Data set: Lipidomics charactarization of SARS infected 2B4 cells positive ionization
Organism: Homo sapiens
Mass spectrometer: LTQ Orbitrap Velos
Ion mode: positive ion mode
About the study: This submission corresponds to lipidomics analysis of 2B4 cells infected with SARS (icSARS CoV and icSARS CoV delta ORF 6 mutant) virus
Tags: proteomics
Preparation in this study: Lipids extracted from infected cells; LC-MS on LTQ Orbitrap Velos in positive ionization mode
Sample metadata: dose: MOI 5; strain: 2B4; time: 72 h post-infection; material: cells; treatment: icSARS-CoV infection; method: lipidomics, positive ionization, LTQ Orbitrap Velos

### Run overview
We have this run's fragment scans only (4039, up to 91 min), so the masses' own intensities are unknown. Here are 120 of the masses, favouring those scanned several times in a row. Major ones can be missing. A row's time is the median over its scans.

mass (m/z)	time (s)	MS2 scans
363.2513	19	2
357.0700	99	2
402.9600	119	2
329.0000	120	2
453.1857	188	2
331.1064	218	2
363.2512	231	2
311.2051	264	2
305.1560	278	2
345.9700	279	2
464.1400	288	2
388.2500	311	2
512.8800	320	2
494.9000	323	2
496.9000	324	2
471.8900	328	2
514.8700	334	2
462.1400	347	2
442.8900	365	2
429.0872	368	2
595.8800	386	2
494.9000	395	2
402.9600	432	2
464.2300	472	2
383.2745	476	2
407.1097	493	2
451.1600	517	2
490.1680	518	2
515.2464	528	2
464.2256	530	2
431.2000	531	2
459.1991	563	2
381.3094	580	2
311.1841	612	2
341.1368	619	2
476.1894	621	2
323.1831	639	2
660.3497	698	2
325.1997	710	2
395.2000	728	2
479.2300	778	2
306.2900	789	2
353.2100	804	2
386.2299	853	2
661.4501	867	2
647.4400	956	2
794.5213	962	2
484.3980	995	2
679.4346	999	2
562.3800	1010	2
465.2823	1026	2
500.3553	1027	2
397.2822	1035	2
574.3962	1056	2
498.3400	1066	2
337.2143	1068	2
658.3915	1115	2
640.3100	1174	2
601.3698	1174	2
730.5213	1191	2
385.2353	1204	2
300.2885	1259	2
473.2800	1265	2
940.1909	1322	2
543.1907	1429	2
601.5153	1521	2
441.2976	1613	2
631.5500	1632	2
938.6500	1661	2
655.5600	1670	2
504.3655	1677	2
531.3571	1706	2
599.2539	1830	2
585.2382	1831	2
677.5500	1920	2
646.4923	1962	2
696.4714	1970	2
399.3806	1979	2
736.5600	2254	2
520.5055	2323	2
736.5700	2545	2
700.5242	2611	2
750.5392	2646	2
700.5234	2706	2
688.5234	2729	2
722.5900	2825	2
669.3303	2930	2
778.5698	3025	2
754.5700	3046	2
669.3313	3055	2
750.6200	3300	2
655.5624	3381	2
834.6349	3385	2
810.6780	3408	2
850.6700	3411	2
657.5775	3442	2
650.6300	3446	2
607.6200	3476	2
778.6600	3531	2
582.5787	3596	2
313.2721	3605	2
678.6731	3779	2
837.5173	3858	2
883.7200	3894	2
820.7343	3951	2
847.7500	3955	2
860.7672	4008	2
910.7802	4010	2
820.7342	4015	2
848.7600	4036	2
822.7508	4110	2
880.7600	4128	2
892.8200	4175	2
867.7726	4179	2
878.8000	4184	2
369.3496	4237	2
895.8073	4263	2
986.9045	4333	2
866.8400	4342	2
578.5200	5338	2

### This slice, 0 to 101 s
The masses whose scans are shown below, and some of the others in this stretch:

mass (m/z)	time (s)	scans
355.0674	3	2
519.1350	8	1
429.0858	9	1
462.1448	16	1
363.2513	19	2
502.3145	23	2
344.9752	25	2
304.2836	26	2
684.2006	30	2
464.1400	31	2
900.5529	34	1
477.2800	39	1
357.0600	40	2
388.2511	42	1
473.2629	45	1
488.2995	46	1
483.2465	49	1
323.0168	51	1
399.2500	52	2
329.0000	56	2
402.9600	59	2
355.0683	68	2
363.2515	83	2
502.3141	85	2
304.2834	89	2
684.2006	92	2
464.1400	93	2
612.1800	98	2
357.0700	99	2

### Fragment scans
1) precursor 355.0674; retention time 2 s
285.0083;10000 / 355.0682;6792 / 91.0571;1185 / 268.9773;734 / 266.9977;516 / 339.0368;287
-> Likely siloxane background ion.

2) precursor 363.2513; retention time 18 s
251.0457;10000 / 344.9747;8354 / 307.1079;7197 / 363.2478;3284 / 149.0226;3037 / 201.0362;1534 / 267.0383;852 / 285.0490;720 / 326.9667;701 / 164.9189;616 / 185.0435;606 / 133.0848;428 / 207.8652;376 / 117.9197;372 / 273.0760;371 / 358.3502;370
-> Best ion formula, uncertain: C22H35O4+. Some main peaks are unassigned, so the spectrum may be mixed.

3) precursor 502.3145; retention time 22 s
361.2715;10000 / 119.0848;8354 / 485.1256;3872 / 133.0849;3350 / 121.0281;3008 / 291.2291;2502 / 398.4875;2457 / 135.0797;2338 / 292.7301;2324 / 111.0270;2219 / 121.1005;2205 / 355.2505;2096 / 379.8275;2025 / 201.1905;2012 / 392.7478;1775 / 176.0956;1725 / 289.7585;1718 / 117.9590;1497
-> Best ion formula, uncertain: C29H44NO6+. A better scan would help confirm this.
Fragment ions: 119.0848 = C9H11+; 121.0281 = C7H5O2+; 121.1005 = C9H13+; 135.0797 = C9H11O+; 355.2505 = C23H33NO2+•; 361.2715 = C23H37O3+

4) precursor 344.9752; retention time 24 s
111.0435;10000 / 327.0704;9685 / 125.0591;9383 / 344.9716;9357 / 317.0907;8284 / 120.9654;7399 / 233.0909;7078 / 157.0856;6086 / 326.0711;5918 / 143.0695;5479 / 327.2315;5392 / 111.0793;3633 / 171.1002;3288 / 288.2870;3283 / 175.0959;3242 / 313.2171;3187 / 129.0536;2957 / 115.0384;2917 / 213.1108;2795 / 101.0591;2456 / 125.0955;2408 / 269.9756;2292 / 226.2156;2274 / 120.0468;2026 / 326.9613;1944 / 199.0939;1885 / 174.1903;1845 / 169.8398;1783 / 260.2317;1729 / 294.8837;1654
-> Fragments with one fitting formula: 143.0695 C7H11O3+, 125.0955 C8H13O+, 125.0591 C7H9O2+, 115.0384 C5H7O3+, 111.0435 C6H7O2+, 101.0591 C5H9O2+.

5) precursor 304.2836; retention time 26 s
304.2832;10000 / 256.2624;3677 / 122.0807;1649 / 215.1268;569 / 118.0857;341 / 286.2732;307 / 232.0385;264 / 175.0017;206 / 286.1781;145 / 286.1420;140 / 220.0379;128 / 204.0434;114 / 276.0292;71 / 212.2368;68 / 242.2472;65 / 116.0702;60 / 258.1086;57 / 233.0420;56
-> Tentatively N,N-bis(2-hydroxyethyl)tridecan-1-amine oxide, CCCCCCCCCCCCC[N+]([O-])(CCO)CCO or a related isomer (C17H37NO3, [M+H]+).
Fragment ions: 118.0857 = C5H12NO2+; 122.0807 = C4H12NO3+; 256.2624 = C16H34NO+; 286.2732 = C17H36NO2+; 304.2832 = C17H38NO3+ (precursor)

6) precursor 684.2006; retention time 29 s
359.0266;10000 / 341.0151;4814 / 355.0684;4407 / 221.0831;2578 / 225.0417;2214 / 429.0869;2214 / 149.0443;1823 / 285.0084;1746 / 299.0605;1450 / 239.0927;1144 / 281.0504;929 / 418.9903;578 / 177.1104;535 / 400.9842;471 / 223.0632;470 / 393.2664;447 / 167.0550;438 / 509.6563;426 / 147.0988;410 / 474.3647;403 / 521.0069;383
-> Likely siloxane background ion.

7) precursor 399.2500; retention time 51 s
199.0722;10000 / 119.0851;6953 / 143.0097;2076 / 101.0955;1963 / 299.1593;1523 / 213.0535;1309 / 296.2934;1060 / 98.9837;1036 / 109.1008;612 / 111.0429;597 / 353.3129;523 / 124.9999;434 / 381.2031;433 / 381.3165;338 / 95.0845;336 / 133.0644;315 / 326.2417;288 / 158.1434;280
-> [M+H]+ of C18H39O7P; best candidate, uncertain: Tri(butoxyethyl)phosphate, CCCCOCCOP(=O)(OCCOCCCC)OCCOCCCC. Likely class: Organic phosphoric acids and derivatives.
Fragment ions: 98.9837 = H4O4P+; 101.0955 = C6H13O+; 109.1008 = C8H13+; 111.0429 = C6H7O2+; 119.0851 = C9H11+; 124.9999 = C2H6O4P+; 143.0097 = C2H8O5P+; 199.0722 = C6H16O5P+; 299.1593 = C12H28O6P+
Structure candidates for C18H39O7P [M+H]+, most likely first: 0.62 Tri(butoxyethyl)phosphate, CCCCOCCOP(=O)(OCCOCCCC)OCCOCCCC; 0.05 tris[1-(2-methylpropoxy)ethyl] phosphate, CC(C)COC(C)OP(=O)(OC(C)OCC(C)C)OC(C)OCC(C)C; 0.03 tris[2-(2-methylpropoxy)ethyl] phosphate, CC(C)COCCOP(=O)(OCCOCC(C)C)OCCOCC(C)C; 0.30 something else

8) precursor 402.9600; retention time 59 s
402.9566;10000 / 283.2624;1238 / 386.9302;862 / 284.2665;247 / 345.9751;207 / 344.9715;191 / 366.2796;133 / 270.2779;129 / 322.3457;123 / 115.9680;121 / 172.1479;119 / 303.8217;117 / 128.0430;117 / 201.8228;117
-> Likely inorganic or metal-containing ion. A better scan would help confirm this.

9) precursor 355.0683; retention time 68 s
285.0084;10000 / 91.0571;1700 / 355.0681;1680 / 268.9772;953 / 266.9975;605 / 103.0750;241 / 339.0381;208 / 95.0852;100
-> Likely siloxane background ion.

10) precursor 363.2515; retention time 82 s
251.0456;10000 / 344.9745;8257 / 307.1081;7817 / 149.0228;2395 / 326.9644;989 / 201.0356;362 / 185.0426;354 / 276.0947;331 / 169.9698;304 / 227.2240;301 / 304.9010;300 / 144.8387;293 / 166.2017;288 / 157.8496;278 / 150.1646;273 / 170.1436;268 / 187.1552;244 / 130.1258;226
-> Best ion formula, uncertain: C22H35O4+. Some main peaks are unassigned, so the spectrum may be mixed.

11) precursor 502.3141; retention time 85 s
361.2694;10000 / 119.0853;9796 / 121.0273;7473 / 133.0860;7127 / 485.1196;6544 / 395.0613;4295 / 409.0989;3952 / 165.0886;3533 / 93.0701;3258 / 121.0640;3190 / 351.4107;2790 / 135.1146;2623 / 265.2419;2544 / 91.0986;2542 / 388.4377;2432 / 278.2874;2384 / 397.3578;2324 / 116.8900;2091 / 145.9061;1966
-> Best ion formula, uncertain: C29H44NO6+. A better scan would help confirm this.

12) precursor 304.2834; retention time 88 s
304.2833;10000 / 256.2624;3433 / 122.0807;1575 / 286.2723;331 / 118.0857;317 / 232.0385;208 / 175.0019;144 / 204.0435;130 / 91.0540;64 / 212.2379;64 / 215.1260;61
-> Tentatively N,N-bis(2-hydroxyethyl)tridecan-1-amine oxide, CCCCCCCCCCCCC[N+]([O-])(CCO)CCO or a related isomer (C17H37NO3, [M+H]+). Likely class: Organonitrogen compounds.
Fragment ions: 118.0857 = C5H12NO2+; 122.0807 = C4H12NO3+; 256.2624 = C16H34NO+; 286.2723 = C17H36NO2+; 304.2833 = C17H38NO3+ (precursor)
Structure candidates for C17H37NO3 [M+H]+, most likely first: 0.39 N,N-bis(2-hydroxyethyl)tridecan-1-amine oxide, CCCCCCCCCCCCC[N+]([O-])(CCO)CCO; 0.61 something else

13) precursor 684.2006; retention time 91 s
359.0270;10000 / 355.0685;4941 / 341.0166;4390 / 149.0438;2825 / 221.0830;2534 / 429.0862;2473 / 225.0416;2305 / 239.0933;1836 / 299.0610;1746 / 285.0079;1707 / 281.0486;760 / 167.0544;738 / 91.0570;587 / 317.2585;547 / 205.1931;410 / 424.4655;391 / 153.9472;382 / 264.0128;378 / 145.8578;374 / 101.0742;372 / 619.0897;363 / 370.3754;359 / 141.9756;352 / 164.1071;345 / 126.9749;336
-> Likely siloxane background ion.

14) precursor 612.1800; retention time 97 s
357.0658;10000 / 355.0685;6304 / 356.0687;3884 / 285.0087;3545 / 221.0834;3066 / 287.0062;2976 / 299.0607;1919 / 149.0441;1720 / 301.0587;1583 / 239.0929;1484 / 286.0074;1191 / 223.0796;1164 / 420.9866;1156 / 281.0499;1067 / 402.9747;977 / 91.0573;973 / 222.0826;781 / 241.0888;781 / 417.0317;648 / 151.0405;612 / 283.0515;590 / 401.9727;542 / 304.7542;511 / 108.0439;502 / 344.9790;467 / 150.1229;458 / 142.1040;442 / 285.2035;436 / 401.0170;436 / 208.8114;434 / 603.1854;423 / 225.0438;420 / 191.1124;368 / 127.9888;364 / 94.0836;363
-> Fragments with one fitting formula: 149.0441 C5H9O5+, 108.0439 C6H6NO+.

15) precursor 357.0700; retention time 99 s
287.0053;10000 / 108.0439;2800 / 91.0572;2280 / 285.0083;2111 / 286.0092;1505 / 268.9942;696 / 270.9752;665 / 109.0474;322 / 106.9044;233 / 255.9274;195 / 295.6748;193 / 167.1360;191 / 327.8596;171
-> Candidate ion formulas, none certain: C18H17N2O2S2+ 0.08. Fragments with one fitting formula: 108.0439 C6H6NO+.

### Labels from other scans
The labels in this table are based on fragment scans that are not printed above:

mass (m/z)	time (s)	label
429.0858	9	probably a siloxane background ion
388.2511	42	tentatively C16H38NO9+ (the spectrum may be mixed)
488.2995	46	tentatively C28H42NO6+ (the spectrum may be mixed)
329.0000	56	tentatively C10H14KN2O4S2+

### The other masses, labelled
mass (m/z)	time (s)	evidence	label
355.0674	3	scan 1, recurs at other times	probably a siloxane background ion (perhaps background, or a peak's tail)
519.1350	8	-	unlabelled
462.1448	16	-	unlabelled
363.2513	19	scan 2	tentatively C22H35O4+ (the spectrum may be mixed)
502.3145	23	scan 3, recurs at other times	tentatively C29H44NO6+ (perhaps background, or a peak's tail)
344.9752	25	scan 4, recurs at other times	unlabelled (perhaps background, or a peak's tail)
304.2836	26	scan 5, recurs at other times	tentatively N,N-bis(2-hydroxyethyl)tridecan-1-amine oxide or an isomer, C17H37NO3 [M+H]+, usually a lab contaminant (perhaps background, or a peak's tail)
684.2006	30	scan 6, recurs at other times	probably a siloxane background ion (perhaps background, or a peak's tail)
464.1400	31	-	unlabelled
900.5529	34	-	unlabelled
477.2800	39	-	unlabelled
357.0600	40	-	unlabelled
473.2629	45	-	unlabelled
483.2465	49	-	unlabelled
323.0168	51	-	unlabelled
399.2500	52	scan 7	tentatively Tri(butoxyethyl)phosphate, C18H39O7P [M+H]+, usually a lab contaminant
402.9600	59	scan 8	probably an inorganic or metal-containing ion
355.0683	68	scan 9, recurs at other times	probably a siloxane background ion (perhaps background, or a peak's tail)
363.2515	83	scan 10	tentatively C22H35O4+ (the spectrum may be mixed)
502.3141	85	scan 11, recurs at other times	tentatively C29H44NO6+ (perhaps background, or a peak's tail)
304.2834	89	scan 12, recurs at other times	tentatively N,N-bis(2-hydroxyethyl)tridecan-1-amine oxide or an isomer, C17H37NO3 [M+H]+, usually a lab contaminant (perhaps background, or a peak's tail)
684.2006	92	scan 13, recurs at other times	probably a siloxane background ion (perhaps background, or a peak's tail)
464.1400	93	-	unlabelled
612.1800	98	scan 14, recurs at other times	unlabelled (perhaps background, or a peak's tail)
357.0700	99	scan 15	unlabelled